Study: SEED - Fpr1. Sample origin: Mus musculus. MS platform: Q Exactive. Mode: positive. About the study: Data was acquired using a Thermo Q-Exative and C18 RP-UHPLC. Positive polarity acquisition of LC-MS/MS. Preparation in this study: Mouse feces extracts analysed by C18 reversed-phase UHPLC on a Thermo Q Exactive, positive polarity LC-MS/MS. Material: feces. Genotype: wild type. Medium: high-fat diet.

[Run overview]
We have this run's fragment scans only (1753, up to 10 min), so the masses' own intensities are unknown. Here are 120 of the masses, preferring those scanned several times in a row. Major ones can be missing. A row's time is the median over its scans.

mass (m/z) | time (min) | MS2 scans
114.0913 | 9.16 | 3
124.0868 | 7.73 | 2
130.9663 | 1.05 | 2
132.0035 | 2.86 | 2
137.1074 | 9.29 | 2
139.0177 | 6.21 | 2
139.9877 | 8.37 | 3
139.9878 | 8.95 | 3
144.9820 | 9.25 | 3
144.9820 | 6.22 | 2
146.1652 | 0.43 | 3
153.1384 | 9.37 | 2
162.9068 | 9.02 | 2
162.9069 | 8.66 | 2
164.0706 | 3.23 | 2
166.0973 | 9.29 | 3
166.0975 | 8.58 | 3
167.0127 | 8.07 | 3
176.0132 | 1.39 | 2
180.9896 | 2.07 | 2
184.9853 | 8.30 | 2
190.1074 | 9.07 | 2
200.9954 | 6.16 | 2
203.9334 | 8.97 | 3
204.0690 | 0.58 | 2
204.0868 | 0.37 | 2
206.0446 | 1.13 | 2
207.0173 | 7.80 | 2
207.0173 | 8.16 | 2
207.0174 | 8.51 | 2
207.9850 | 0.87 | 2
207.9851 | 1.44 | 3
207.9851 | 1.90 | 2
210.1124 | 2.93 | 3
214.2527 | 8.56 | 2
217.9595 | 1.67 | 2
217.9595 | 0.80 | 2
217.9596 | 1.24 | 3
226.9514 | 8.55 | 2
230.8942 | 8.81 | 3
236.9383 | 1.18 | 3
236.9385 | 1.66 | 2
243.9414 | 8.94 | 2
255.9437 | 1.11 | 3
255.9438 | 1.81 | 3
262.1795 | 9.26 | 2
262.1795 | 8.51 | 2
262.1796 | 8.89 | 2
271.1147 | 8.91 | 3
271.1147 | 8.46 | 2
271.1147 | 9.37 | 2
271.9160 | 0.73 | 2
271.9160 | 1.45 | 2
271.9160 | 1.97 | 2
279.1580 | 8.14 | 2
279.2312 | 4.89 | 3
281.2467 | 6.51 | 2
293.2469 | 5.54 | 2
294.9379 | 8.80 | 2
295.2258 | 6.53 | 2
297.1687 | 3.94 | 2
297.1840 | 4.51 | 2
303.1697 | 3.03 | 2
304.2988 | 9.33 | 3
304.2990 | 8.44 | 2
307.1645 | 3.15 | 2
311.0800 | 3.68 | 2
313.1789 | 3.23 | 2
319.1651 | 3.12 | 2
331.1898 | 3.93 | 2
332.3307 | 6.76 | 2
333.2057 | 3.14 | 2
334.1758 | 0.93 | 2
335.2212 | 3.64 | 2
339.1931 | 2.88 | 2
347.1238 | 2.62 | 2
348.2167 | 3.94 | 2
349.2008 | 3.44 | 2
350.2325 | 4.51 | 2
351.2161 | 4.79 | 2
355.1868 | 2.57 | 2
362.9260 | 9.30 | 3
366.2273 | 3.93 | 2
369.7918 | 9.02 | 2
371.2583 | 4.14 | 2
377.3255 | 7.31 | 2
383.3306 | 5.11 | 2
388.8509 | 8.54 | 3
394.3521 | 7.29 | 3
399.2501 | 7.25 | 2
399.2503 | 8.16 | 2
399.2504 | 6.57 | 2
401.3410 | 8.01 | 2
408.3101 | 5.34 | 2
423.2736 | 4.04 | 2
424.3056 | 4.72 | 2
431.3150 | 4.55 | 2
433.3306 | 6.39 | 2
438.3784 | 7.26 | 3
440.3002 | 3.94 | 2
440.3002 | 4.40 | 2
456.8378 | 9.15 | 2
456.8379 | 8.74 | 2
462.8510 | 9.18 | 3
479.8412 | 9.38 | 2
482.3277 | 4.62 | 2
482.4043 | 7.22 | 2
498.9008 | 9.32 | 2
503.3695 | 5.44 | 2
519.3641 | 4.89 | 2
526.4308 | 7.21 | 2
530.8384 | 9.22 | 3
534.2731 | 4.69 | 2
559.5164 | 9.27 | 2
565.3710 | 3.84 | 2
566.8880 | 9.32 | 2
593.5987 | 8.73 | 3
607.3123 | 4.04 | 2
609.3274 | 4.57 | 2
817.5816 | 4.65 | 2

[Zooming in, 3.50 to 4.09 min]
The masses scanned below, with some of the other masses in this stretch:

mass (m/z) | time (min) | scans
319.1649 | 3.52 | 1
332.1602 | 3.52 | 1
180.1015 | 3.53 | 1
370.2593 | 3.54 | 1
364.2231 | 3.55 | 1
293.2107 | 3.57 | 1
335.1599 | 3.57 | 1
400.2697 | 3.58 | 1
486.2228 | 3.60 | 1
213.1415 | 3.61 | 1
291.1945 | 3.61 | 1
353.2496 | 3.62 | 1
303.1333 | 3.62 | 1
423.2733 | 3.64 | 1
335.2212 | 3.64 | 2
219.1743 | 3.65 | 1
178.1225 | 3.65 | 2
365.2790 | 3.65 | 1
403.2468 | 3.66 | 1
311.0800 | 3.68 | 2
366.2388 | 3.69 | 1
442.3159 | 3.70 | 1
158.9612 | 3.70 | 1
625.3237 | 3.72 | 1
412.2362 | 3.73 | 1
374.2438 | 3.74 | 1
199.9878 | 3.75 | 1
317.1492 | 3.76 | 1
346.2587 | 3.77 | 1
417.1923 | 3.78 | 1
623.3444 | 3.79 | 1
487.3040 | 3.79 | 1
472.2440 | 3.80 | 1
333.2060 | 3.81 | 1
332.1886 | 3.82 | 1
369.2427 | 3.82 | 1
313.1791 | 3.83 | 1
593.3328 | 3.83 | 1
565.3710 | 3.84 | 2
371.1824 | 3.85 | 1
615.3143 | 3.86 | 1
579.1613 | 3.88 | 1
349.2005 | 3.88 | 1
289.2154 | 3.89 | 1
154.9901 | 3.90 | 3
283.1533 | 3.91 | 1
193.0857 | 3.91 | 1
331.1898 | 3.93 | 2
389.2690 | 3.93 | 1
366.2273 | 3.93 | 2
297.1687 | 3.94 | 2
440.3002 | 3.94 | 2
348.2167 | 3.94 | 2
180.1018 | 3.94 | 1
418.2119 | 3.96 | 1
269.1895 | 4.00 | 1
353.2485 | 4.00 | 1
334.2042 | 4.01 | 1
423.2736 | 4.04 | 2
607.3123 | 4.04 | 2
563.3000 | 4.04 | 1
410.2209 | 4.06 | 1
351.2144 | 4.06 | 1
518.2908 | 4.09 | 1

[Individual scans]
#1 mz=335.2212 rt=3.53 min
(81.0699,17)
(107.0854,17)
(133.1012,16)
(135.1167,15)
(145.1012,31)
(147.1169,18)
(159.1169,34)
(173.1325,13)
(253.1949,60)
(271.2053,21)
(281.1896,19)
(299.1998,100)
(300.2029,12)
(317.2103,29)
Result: Level 3: related to the [M+H]+ ion of 12-Ketolithocholic acid, CC(CCC(=O)O)C1CCC2C3CCC4CC(O)CCC4(C)C3CC(=O)C12C, with -C4H8 (-56.0626 Da). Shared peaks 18, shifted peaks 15. Likely C20H30O4, observed as [M+H]+. Treat the relationship as a lead only.
Annotated peaks:
- m/z 317.2103 C20H29O3+
- m/z 299.1998 C20H27O2+
- m/z 281.1896 C20H25O+
- m/z 271.2053 C19H27O+
- m/z 253.1949 C19H25+
- m/z 173.1325 C13H17+
- m/z 159.1169 C12H15+
- m/z 147.1169 C11H15+
- m/z 145.1012 C11H13+
- m/z 135.1167 C10H15+
- m/z 133.1012 C10H13+
- m/z 107.0854 C8H11+
- m/z 81.0699 C6H9+

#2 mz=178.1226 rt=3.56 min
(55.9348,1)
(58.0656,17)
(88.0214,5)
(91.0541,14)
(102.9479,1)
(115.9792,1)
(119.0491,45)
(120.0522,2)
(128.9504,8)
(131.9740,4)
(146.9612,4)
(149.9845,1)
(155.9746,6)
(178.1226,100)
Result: The ion is C11H16NO+. (p = 1.00).
Annotated peaks:
- m/z 178.1226 C11H16NO+ (precursor)
- m/z 119.0491 C8H7O+
- m/z 91.0541 C7H7+
- m/z 58.0656 C3H8N+
Structure candidates for C11H16NO [M]+, most likely first:
- 0.28 (2-formylphenyl)methyl-trimethylazanium, C[N+](C)(C)Cc1ccccc1C=O
- 0.17 trimethyl(phenacyl)azanium, C[N+](C)(C)CC(=O)c1ccccc1
- 0.11 (3-formylphenyl)methyl-trimethylazanium, C[N+](C)(C)Cc1cccc(C=O)c1
- 0.07 (4-formylphenyl)methyl-trimethylazanium, C[N+](C)(C)Cc1ccc(C=O)cc1
- 0.37 something else

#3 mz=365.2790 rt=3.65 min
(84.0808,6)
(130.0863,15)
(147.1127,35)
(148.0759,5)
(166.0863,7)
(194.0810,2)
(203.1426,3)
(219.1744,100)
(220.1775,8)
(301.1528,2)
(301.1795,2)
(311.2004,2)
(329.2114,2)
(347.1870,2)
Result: Ion C21H37N2O3+, likely [M+H]+ of C21H36N2O3; structure open. (p = 0.97). Class: Carboxylic acids and derivatives.
Annotated peaks:
- m/z 219.1744 C15H23O+
- m/z 166.0863 C9H12NO2+
- m/z 148.0759 C9H10NO+
- m/z 147.1127 C6H15N2O2+
- m/z 130.0863 C6H12NO2+
- m/z 84.0808 C5H10N+
Structure candidates for C21H36N2O3 [M+H]+, most likely first:
- 0.20 CC(C)(C)c1cc(CNCCCCC(N)C(=O)O)cc(C(C)(C)C)c1O (in silico)
- 0.80 something else

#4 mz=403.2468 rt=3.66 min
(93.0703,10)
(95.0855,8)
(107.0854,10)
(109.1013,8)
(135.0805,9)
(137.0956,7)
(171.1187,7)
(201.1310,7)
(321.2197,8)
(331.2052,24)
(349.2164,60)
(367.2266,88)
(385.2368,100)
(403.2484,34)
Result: The ion is C24H35O5+. (p = 1.00). Class: Steroids and steroid derivatives.
Annotated peaks:
- m/z 403.2484 C24H35O5+ (precursor)
- m/z 385.2368 C24H33O4+
- m/z 367.2266 C24H31O3+
- m/z 349.2164 C24H29O2+
- m/z 331.2052 C24H27O+
- m/z 321.2197 C23H29O+
- m/z 137.0956 C9H13O+
- m/z 135.0805 C9H11O+
- m/z 109.1013 C8H13+
- m/z 107.0854 C8H11+
- m/z 95.0855 C7H11+
- m/z 93.0703 C7H9+

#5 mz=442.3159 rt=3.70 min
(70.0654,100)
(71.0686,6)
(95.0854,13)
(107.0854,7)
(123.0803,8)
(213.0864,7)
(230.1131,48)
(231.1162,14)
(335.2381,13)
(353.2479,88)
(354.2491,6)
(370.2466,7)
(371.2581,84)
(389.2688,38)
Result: The ion is C24H44NO6+. (p = 0.96). Class: Steroids and steroid derivatives.
Annotated peaks:
- m/z 389.2688 C24H37O4+
- m/z 371.2581 C24H35O3+
- m/z 353.2479 C24H33O2+
- m/z 123.0803 C8H11O+
- m/z 107.0854 C8H11+
- m/z 95.0854 C7H11+

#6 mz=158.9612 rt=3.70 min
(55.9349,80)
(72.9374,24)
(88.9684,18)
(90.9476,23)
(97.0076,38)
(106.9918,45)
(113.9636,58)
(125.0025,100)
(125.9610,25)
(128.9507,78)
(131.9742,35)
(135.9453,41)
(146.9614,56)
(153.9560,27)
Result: Likely inorganic or metal-containing ion. (p = 0.80)

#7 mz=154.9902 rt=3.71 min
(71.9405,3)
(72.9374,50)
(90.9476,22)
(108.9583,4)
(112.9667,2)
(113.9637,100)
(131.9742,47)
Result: Likely inorganic or metal-containing ion. (p = 0.80)

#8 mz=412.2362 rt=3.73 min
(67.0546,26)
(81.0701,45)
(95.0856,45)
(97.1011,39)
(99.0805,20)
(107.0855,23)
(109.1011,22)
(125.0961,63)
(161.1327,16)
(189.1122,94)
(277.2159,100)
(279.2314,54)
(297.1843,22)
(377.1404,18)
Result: Ion formula probably C18H38NO7S+. (p = 0.72).
Annotated peaks:
- m/z 189.1122 C9H17O4+
- m/z 161.1327 C12H17+
- m/z 125.0961 C8H13O+
- m/z 109.1011 C8H13+
- m/z 107.0855 C8H11+
- m/z 99.0805 C6H11O+
- m/z 97.1011 C7H13+
- m/z 95.0856 C7H11+
- m/z 81.0701 C6H9+
- m/z 67.0546 C5H7+

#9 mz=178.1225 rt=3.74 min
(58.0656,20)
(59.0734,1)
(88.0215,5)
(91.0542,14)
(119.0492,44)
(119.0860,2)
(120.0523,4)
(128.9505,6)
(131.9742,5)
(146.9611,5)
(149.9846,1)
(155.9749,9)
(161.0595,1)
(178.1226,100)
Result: The ion is C11H16NO+. (p = 1.00).
Annotated peaks:
- m/z 178.1226 C11H16NO+ (precursor)
- m/z 119.0860 C9H11+
- m/z 119.0492 C8H7O+
- m/z 91.0542 C7H7+
- m/z 58.0656 C3H8N+
Structure candidates for C11H16NO [M]+, most likely first:
- 0.28 (2-formylphenyl)methyl-trimethylazanium, C[N+](C)(C)Cc1ccccc1C=O
- 0.17 trimethyl(phenacyl)azanium, C[N+](C)(C)CC(=O)c1ccccc1
- 0.11 (3-formylphenyl)methyl-trimethylazanium, C[N+](C)(C)Cc1cccc(C=O)c1
- 0.07 (4-formylphenyl)methyl-trimethylazanium, C[N+](C)(C)Cc1ccc(C=O)cc1
- 0.37 something else

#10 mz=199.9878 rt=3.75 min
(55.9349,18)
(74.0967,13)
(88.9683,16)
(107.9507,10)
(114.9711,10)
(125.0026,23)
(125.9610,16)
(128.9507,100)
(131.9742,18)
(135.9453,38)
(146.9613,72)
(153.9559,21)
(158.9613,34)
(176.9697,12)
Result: Likely inorganic or metal-containing ion. (p = 0.80)

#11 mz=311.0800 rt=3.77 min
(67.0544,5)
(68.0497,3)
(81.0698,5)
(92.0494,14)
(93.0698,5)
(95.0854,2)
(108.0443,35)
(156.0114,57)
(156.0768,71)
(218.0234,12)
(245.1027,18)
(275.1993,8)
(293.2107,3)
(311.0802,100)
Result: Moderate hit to Sulfadimethoxine, COc1cc(NS(=O)(=O)c2ccc(N)cc2)nc(OC)n1; C12H14N4O4S as [M+H]+. The formula is firmer than the structure. Ambiguous: Sulfadoxine (COc1ncnc(NS(=O)(=O)c2ccc(N)cc2)c1OC) fits too. (Benzene and substituted derivatives).
Annotated peaks:
- m/z 311.0802 C12H15N4O4S+ (precursor)
- m/z 245.1027 C12H13N4O2+
- m/z 218.0234 C6H8N3O4S+
- m/z 156.0768 C6H10N3O2+
- m/z 156.0114 C6H6NO2S+
- m/z 108.0443 C6H6NO+
- m/z 92.0494 C6H6N+

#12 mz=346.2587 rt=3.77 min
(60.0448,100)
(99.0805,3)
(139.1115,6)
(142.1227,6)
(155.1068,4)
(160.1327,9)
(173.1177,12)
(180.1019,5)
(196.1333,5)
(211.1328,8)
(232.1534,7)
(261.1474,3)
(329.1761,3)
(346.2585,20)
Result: The ion is C18H36NO5+. This scan alone may not settle the call. (p = 0.94).
Annotated peaks:
- m/z 346.2585 C18H36NO5+ (precursor)
- m/z 232.1534 C11H22NO4+
- m/z 180.1019 C10H14NO2+
- m/z 173.1177 C9H17O3+
- m/z 160.1327 C8H18NO2+
- m/z 155.1068 C9H15O2+
- m/z 139.1115 C9H15O+

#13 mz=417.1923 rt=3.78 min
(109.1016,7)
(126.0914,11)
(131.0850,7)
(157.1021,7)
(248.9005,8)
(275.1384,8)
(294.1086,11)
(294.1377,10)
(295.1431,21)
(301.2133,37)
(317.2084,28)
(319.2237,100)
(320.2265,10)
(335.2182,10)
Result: Ion formula probably C18H34NaO7S+. This ion alone may not settle the call. (p = 0.70).
Annotated peaks:
- m/z 335.2182 C18H32NaO4+
- m/z 319.2237 C18H32NaO3+
- m/z 157.1021 C12H13+
- m/z 131.0850 C10H11+
- m/z 109.1016 C8H13+

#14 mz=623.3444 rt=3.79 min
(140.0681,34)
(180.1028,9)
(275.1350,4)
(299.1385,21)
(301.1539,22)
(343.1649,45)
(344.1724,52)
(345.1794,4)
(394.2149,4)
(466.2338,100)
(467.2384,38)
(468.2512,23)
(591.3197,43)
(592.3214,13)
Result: Ion formula probably C34H47N4O7+. This scan alone may not settle the call. (p = 0.73).
Annotated peaks:
- m/z 591.3197 C33H43N4O6+
- m/z 466.2338 C26H32N3O5+
- m/z 345.1794 C19H25N2O4+
- m/z 344.1724 C19H24N2O4+•
- m/z 343.1649 C19H23N2O4+
- m/z 301.1539 C17H21N2O3+
- m/z 299.1385 C17H19N2O3+
- m/z 180.1028 C10H14NO2+

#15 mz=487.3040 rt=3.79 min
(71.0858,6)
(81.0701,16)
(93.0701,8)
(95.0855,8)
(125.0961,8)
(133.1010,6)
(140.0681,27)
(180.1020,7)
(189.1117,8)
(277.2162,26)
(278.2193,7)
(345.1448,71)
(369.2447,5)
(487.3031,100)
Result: Ion formula probably C29H43O6+. This scan alone may not settle the call.

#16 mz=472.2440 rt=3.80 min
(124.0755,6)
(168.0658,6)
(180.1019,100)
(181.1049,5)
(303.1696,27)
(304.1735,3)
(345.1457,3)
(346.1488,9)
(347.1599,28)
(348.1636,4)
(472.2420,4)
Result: Ranked ion formulas (unconfirmed): C25H34N3O6+, score 0.45. By mass alone: 168.0658 C8H10NO3+.

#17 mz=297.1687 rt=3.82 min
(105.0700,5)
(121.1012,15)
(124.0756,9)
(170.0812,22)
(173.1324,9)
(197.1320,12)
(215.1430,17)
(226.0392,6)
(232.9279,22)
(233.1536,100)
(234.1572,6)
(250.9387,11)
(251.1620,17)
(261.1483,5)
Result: Ion formula probably C16H25O5+. (p = 0.59).
Annotated peaks:
- m/z 261.1483 C16H21O3+
- m/z 233.1536 C15H21O2+
- m/z 215.1430 C15H19O+
- m/z 197.1320 C15H17+
- m/z 173.1324 C13H17+
- m/z 121.1012 C9H13+
- m/z 105.0700 C8H9+

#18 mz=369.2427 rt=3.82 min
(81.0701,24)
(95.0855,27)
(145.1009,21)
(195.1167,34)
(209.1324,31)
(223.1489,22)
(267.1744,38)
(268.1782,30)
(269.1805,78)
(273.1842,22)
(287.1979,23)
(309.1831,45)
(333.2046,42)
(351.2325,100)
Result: Ion formula probably C24H33O3+. This scan alone may not settle the call. (p = 0.88).
Annotated peaks:
- m/z 351.2325 C24H31O2+
- m/z 273.1842 C18H25O2+
- m/z 267.1744 C19H23O+
- m/z 223.1489 C17H19+
- m/z 209.1324 C16H17+
- m/z 195.1167 C15H15+
- m/z 145.1009 C11H13+
- m/z 95.0855 C7H11+
- m/z 81.0701 C6H9+

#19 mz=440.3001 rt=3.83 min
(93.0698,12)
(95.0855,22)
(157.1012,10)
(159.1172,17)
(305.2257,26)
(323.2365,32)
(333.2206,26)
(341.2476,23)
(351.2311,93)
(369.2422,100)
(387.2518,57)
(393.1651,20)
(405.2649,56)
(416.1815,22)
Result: Ion C24H42NO6+, likely [M+NH4]+ of C24H38O6; structure open. (p = 0.95). Class: Steroids and steroid derivatives.
Annotated peaks:
- m/z 405.2649 C24H37O5+
- m/z 387.2518 C24H35O4+
- m/z 369.2422 C24H33O3+
- m/z 351.2311 C24H31O2+
- m/z 341.2476 C23H33O2+
- m/z 323.2365 C23H31O+
- m/z 305.2257 C23H29+
- m/z 159.1172 C12H15+
- m/z 157.1012 C12H13+
- m/z 95.0855 C7H11+
- m/z 93.0698 C7H9+
Structure candidates for C24H38O6 [M+NH4]+, most likely first:
- 0.15 CC(CCC(=O)O)C1CCC2C3C(O)CC4CC(O)CCC4(C)C3C(=O)C(O)C12C
- 0.11 CC(CCC(=O)O)C1CCC2C3C(=O)C(O)C4CC(O)CCC4(C)C3CC(O)C12C
- 0.04 CC(CCC(=O)O)C1CCC2C3C(O)CC4CC(O)CCC4(C)C3(O)CC(=O)C12C
- 0.70 something else

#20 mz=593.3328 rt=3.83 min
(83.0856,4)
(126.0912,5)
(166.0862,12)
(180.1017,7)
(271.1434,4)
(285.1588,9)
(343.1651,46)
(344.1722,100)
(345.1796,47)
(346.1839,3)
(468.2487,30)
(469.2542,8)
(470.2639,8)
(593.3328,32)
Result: Ion C33H45N4O6+, likely [M+H]+ of C33H44N4O6; structure open. (p = 0.85). Class: Tetrapyrroles and derivatives.
Annotated peaks:
- m/z 593.3328 C33H45N4O6+ (precursor)
- m/z 470.2639 C26H36N3O5+
- m/z 468.2487 C26H34N3O5+
- m/z 345.1796 C19H25N2O4+
- m/z 344.1722 C19H24N2O4+•
- m/z 343.1651 C19H23N2O4+
- m/z 285.1588 C17H21N2O2+
- m/z 180.1017 C10H14NO2+
- m/z 166.0862 C9H12NO2+
- m/z 126.0912 C7H12NO+
Structure candidates for C33H44N4O6 [M+H]+, most likely first:
- 0.12 CCC1=C(C)C(=O)NC1CC1=NC(=Cc2[nH]c(CC3NC(=O)C(CC)C3C)c(C)c2CCC(=O)O)C(CCC(=O)O)=C1C (in silico)
- 0.04 CCC=C(C)C(Cc1[nH]c(C=C2N=C(CC3NC(=O)C(C)=C3CC)C(C)=C2CCC(=O)O)c(CCC(=O)O)c1C)NC=O
- 0.84 something else

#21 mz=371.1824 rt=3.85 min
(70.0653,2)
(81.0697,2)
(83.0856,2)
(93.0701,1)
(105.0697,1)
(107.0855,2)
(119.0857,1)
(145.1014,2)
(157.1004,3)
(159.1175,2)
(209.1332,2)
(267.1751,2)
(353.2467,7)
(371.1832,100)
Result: By mass alone: 159.1175 C12H15+, 157.1004 C12H13+, 145.1014 C11H13+, 119.0857 C9H11+, 107.0855 C8H11+, 105.0697 C8H9+, 93.0701 C7H9+, 83.0856 C6H11+, 81.0697 C6H9+, 70.0653 C4H8N+. Possible markers: 70.0653 (proline immonium).

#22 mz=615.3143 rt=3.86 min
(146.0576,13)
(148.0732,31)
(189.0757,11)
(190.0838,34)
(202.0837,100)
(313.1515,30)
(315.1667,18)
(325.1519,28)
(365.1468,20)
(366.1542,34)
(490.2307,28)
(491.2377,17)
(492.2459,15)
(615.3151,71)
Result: Appears at about the same time as scan 20, and the two masses fit one molecule, C33H44N4O6, as [M+H]+ there and [M+Na]+ here. Tentatively Urobilinogen, CCC1=C(C)C(Cc2[nH]c(Cc3[nH]c(CC4NC(=O)C(C)=C4CC)c(C)c3CCC(=O)O)c(CCC(=O)O)c2C)NC1=O (C33H44N4O6, [M+Na]+). (p = 0.64). Class: Tetrapyrroles and derivatives.
Annotated peaks:
- m/z 615.3151 C33H44N4NaO6+ (precursor)
- m/z 492.2459 C26H35N3NaO5+
- m/z 491.2377 C26H34N3NaO5+•
- m/z 490.2307 C26H33N3NaO5+
- m/z 202.0837 C10H13NNaO2+
- m/z 190.0838 C9H13NNaO2+
- m/z 189.0757 C8H13O5+
- m/z 148.0732 C7H11NNaO+
- m/z 146.0576 C7H9NNaO+
Structure candidates for C33H44N4O6 [M+Na]+, most likely first:
- 0.64 Urobilinogen, CCC1=C(C)C(Cc2[nH]c(Cc3[nH]c(CC4NC(=O)C(C)=C4CC)c(C)c3CCC(=O)O)c(CCC(=O)O)c2C)NC1=O
- 0.04 CCC1=C(C)C(Cc2[nH]c(Cc3[nH]c(CC4NC(=O)C(CC)=C4C)c(C)c3CCC(=O)O)c(CCC(=O)O)c2C)NC1=O
- 0.32 something else

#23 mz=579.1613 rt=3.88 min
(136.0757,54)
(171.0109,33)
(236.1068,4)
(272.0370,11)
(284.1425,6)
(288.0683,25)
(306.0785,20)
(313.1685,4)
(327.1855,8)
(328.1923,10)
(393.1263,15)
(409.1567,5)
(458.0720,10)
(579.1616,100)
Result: The ion is C30H31N2O6S2+. (p = 0.93). Class: Benzene and substituted derivatives.
Annotated peaks:
- m/z 579.1616 C30H31N2O6S2+ (precursor)
- m/z 458.0720 C22H20NO6S2+
- m/z 393.1263 C22H21N2O3S+
- m/z 328.1923 C20H26NO3+
- m/z 327.1855 C23H23N2+
- m/z 306.0785 C15H16NO4S+
- m/z 288.0683 C15H14NO3S+
- m/z 284.1425 C21H18N+
- m/z 272.0370 C14H10NO3S+
- m/z 236.1068 C16H14NO+
- m/z 171.0109 C7H7O3S+
- m/z 136.0757 C8H10NO+

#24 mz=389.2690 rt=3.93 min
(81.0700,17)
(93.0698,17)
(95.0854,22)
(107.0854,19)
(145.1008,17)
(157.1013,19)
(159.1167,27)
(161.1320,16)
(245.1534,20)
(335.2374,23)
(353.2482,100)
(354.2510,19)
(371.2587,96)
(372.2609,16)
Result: The ion is C24H37O4+. (p = 1.00). Class: Steroids and steroid derivatives.
Annotated peaks:
- m/z 371.2587 C24H35O3+
- m/z 353.2482 C24H33O2+
- m/z 335.2374 C24H31O+
- m/z 245.1534 C16H21O2+
- m/z 161.1320 C12H17+
- m/z 159.1167 C12H15+
- m/z 157.1013 C12H13+
- m/z 145.1008 C11H13+
- m/z 107.0854 C8H11+
- m/z 95.0854 C7H11+
- m/z 93.0698 C7H9+
- m/z 81.0700 C6H9+

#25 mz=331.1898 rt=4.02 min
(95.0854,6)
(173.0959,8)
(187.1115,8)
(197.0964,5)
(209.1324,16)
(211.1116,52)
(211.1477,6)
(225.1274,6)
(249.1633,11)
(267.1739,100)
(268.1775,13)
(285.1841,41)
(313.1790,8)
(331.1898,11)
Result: The ion is C20H27O4+. (p = 1.00). Class: Prenol lipids.
Annotated peaks:
- m/z 331.1898 C20H27O4+ (precursor)
- m/z 313.1790 C20H25O3+
- m/z 285.1841 C19H25O2+
- m/z 267.1739 C19H23O+
- m/z 249.1633 C19H21+
- m/z 225.1274 C16H17O+
- m/z 211.1477 C16H19+
- m/z 211.1116 C15H15O+
- m/z 209.1324 C16H17+
- m/z 197.0964 C14H13O+
- m/z 187.1115 C13H15O+
- m/z 173.0959 C12H13O+
- m/z 95.0854 C7H11+

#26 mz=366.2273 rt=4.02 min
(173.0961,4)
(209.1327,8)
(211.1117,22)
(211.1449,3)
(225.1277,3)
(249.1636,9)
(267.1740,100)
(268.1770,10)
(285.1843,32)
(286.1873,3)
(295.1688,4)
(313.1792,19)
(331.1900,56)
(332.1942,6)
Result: Ion C20H32NO5+, likely [M+NH4]+ of C20H28O5; structure open. (p = 0.95). Class: Prenol lipids.
Annotated peaks:
- m/z 331.1900 C20H27O4+
- m/z 313.1792 C20H25O3+
- m/z 285.1843 C19H25O2+
- m/z 267.1740 C19H23O+
- m/z 249.1636 C19H21+
- m/z 173.0961 C12H13O+

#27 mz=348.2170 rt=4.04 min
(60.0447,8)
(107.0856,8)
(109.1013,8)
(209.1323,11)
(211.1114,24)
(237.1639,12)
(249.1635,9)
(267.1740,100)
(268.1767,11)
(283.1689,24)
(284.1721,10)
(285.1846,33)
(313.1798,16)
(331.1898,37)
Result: Ion C20H30NO4+, likely [M+NH4]+ of C20H26O4; structure open. (p = 0.96).
Annotated peaks:
- m/z 331.1898 C20H27O4+
- m/z 313.1798 C20H25O3+
- m/z 285.1846 C19H25O2+
- m/z 283.1689 C19H23O2+
- m/z 267.1740 C19H23O+
- m/z 249.1635 C19H21+
- m/z 237.1639 C18H21+
- m/z 109.1013 C8H13+
- m/z 107.0856 C8H11+
Structure candidates for C20H26O4 [M+NH4]+, most likely first:
- 0.11 C=C1C(=O)C23CCC1CC2C12CCCC(C)(COC1=O)C2CC3O
- 0.05 C=C1C(=O)C23CCC4C5(C)CCCC4(OC5=O)C2(C)CCC1(O)C3
- 0.03 CC1(C(=O)O)CCCC2(C)C1CCC1(C=O)c3occc3CCC12
- 0.81 something else

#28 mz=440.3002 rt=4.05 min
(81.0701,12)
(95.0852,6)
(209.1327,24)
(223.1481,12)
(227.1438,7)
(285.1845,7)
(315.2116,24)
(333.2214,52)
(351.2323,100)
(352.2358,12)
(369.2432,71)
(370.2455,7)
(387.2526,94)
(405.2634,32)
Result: Ion C24H42NO6+, likely [M+NH4]+ of C24H38O6; structure open. (p = 0.90). Class: Steroids and steroid derivatives.
Annotated peaks:
- m/z 405.2634 C24H37O5+
- m/z 387.2526 C24H35O4+
- m/z 369.2432 C24H33O3+
- m/z 351.2323 C24H31O2+
- m/z 227.1438 C16H19O+
- m/z 223.1481 C17H19+
- m/z 209.1327 C16H17+
- m/z 95.0852 C7H11+
- m/z 81.0701 C6H9+
Structure candidates for C24H38O6 [M+NH4]+, most likely first:
- 0.15 CC(CCC(=O)O)C1CCC2C3C(=O)C(O)C4CC(O)CCC4(C)C3CC(O)C12C
- 0.11 CC(CCC(=O)O)C1CCC2C3C(O)CC4CC(O)CCC4(C)C3C(=O)C(O)C12C
- 0.05 CC(CCC(=O)O)C1CCC2C3C(O)CC4CC(=O)C(O)CC4(C)C3CC(O)C12C
- 0.69 something else

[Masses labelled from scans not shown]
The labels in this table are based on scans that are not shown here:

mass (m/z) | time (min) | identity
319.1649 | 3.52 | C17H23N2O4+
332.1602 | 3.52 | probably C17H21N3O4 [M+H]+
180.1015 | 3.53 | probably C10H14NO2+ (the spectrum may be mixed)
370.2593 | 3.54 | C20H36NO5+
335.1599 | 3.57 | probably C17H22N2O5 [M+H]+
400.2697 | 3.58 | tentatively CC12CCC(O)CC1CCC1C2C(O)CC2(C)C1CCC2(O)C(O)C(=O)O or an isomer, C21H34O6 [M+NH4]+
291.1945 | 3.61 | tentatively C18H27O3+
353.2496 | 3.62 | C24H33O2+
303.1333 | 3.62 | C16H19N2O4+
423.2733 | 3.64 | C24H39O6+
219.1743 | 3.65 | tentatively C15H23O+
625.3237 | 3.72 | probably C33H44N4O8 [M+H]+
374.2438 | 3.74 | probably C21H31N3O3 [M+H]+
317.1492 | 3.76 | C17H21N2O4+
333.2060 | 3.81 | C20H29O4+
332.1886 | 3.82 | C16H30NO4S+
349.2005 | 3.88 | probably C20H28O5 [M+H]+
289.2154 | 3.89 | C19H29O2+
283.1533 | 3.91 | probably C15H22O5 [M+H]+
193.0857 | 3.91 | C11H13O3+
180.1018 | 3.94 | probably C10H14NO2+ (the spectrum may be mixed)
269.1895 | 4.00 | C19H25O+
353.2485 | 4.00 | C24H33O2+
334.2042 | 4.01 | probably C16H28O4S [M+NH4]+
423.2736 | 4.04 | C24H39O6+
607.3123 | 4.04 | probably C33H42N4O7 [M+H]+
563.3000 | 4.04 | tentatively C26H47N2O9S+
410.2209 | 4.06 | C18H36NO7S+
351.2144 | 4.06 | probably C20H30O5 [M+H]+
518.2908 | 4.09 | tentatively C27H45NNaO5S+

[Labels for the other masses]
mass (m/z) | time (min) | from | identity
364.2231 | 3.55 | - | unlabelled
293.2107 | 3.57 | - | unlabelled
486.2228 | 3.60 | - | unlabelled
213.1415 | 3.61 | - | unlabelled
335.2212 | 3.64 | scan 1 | probably C20H30O4 [M+H]+
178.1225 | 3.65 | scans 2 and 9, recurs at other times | C11H16NO+ (perhaps background, or a peak's tail)
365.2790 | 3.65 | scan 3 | probably C21H36N2O3 [M+H]+
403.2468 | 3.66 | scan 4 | C24H35O5+
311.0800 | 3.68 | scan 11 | tentatively Sulfadimethoxine or an isomer, C12H14N4O4S [M+H]+, often an added standard
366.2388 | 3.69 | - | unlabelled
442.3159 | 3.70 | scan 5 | C24H44NO6+
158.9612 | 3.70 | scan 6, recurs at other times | probably an inorganic or metal-containing ion (perhaps background, or a peak's tail)
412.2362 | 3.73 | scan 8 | tentatively C18H38NO7S+
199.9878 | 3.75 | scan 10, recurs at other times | probably an inorganic or metal-containing ion (perhaps background, or a peak's tail)
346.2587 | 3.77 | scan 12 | probably C18H36NO5+
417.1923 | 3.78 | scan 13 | tentatively C18H34NaO7S+
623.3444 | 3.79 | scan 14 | tentatively C34H47N4O7+
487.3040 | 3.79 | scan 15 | tentatively C29H43O6+
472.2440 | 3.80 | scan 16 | unlabelled
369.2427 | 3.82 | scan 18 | tentatively C24H33O3+
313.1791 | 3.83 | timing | probably [M+H-2H2O]+ of the molecule that gives 349.2005 (C20H28O5)
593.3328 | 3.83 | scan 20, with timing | probably [M+H]+ of the molecule that gives 615.3143 (tentatively Urobilinogen)
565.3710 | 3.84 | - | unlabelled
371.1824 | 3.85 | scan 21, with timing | probably [M+Na]+ of the molecule that gives 366.2273 (C20H28O5)
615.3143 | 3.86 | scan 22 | tentatively Urobilinogen, C33H44N4O6 [M+Na]+
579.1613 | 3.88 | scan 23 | C30H31N2O6S2+
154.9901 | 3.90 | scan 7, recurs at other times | probably an inorganic or metal-containing ion (perhaps background, or a peak's tail)
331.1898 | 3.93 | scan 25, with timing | probably [M+H-H2O]+ of the molecule that gives 366.2273 (C20H28O5)
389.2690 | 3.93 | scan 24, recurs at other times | C24H37O4+ (perhaps background, or a peak's tail)
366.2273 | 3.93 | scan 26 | probably C20H28O5 [M+NH4]+
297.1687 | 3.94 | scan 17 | tentatively C16H25O5+
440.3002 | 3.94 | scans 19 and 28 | probably C24H38O6 [M+NH4]+
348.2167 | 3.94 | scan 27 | probably C20H26O4 [M+NH4]+
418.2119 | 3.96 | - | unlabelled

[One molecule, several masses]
- At 3.86 min, 2 masses probably come from one molecule, tentatively Urobilinogen (C33H44N4O6): 615.3143 [M+Na]+ and 593.3328 [M+H]+.
- At 3.88 min, 2 masses probably come from one molecule, C20H28O5: 349.2005 [M+H]+ and 313.1791 [M+H-2H2O]+.
- At 3.93 min, 3 masses probably come from one molecule, C20H28O5: 366.2273 [M+NH4]+, 371.1824 [M+Na]+ and 331.1898 [M+H-H2O]+.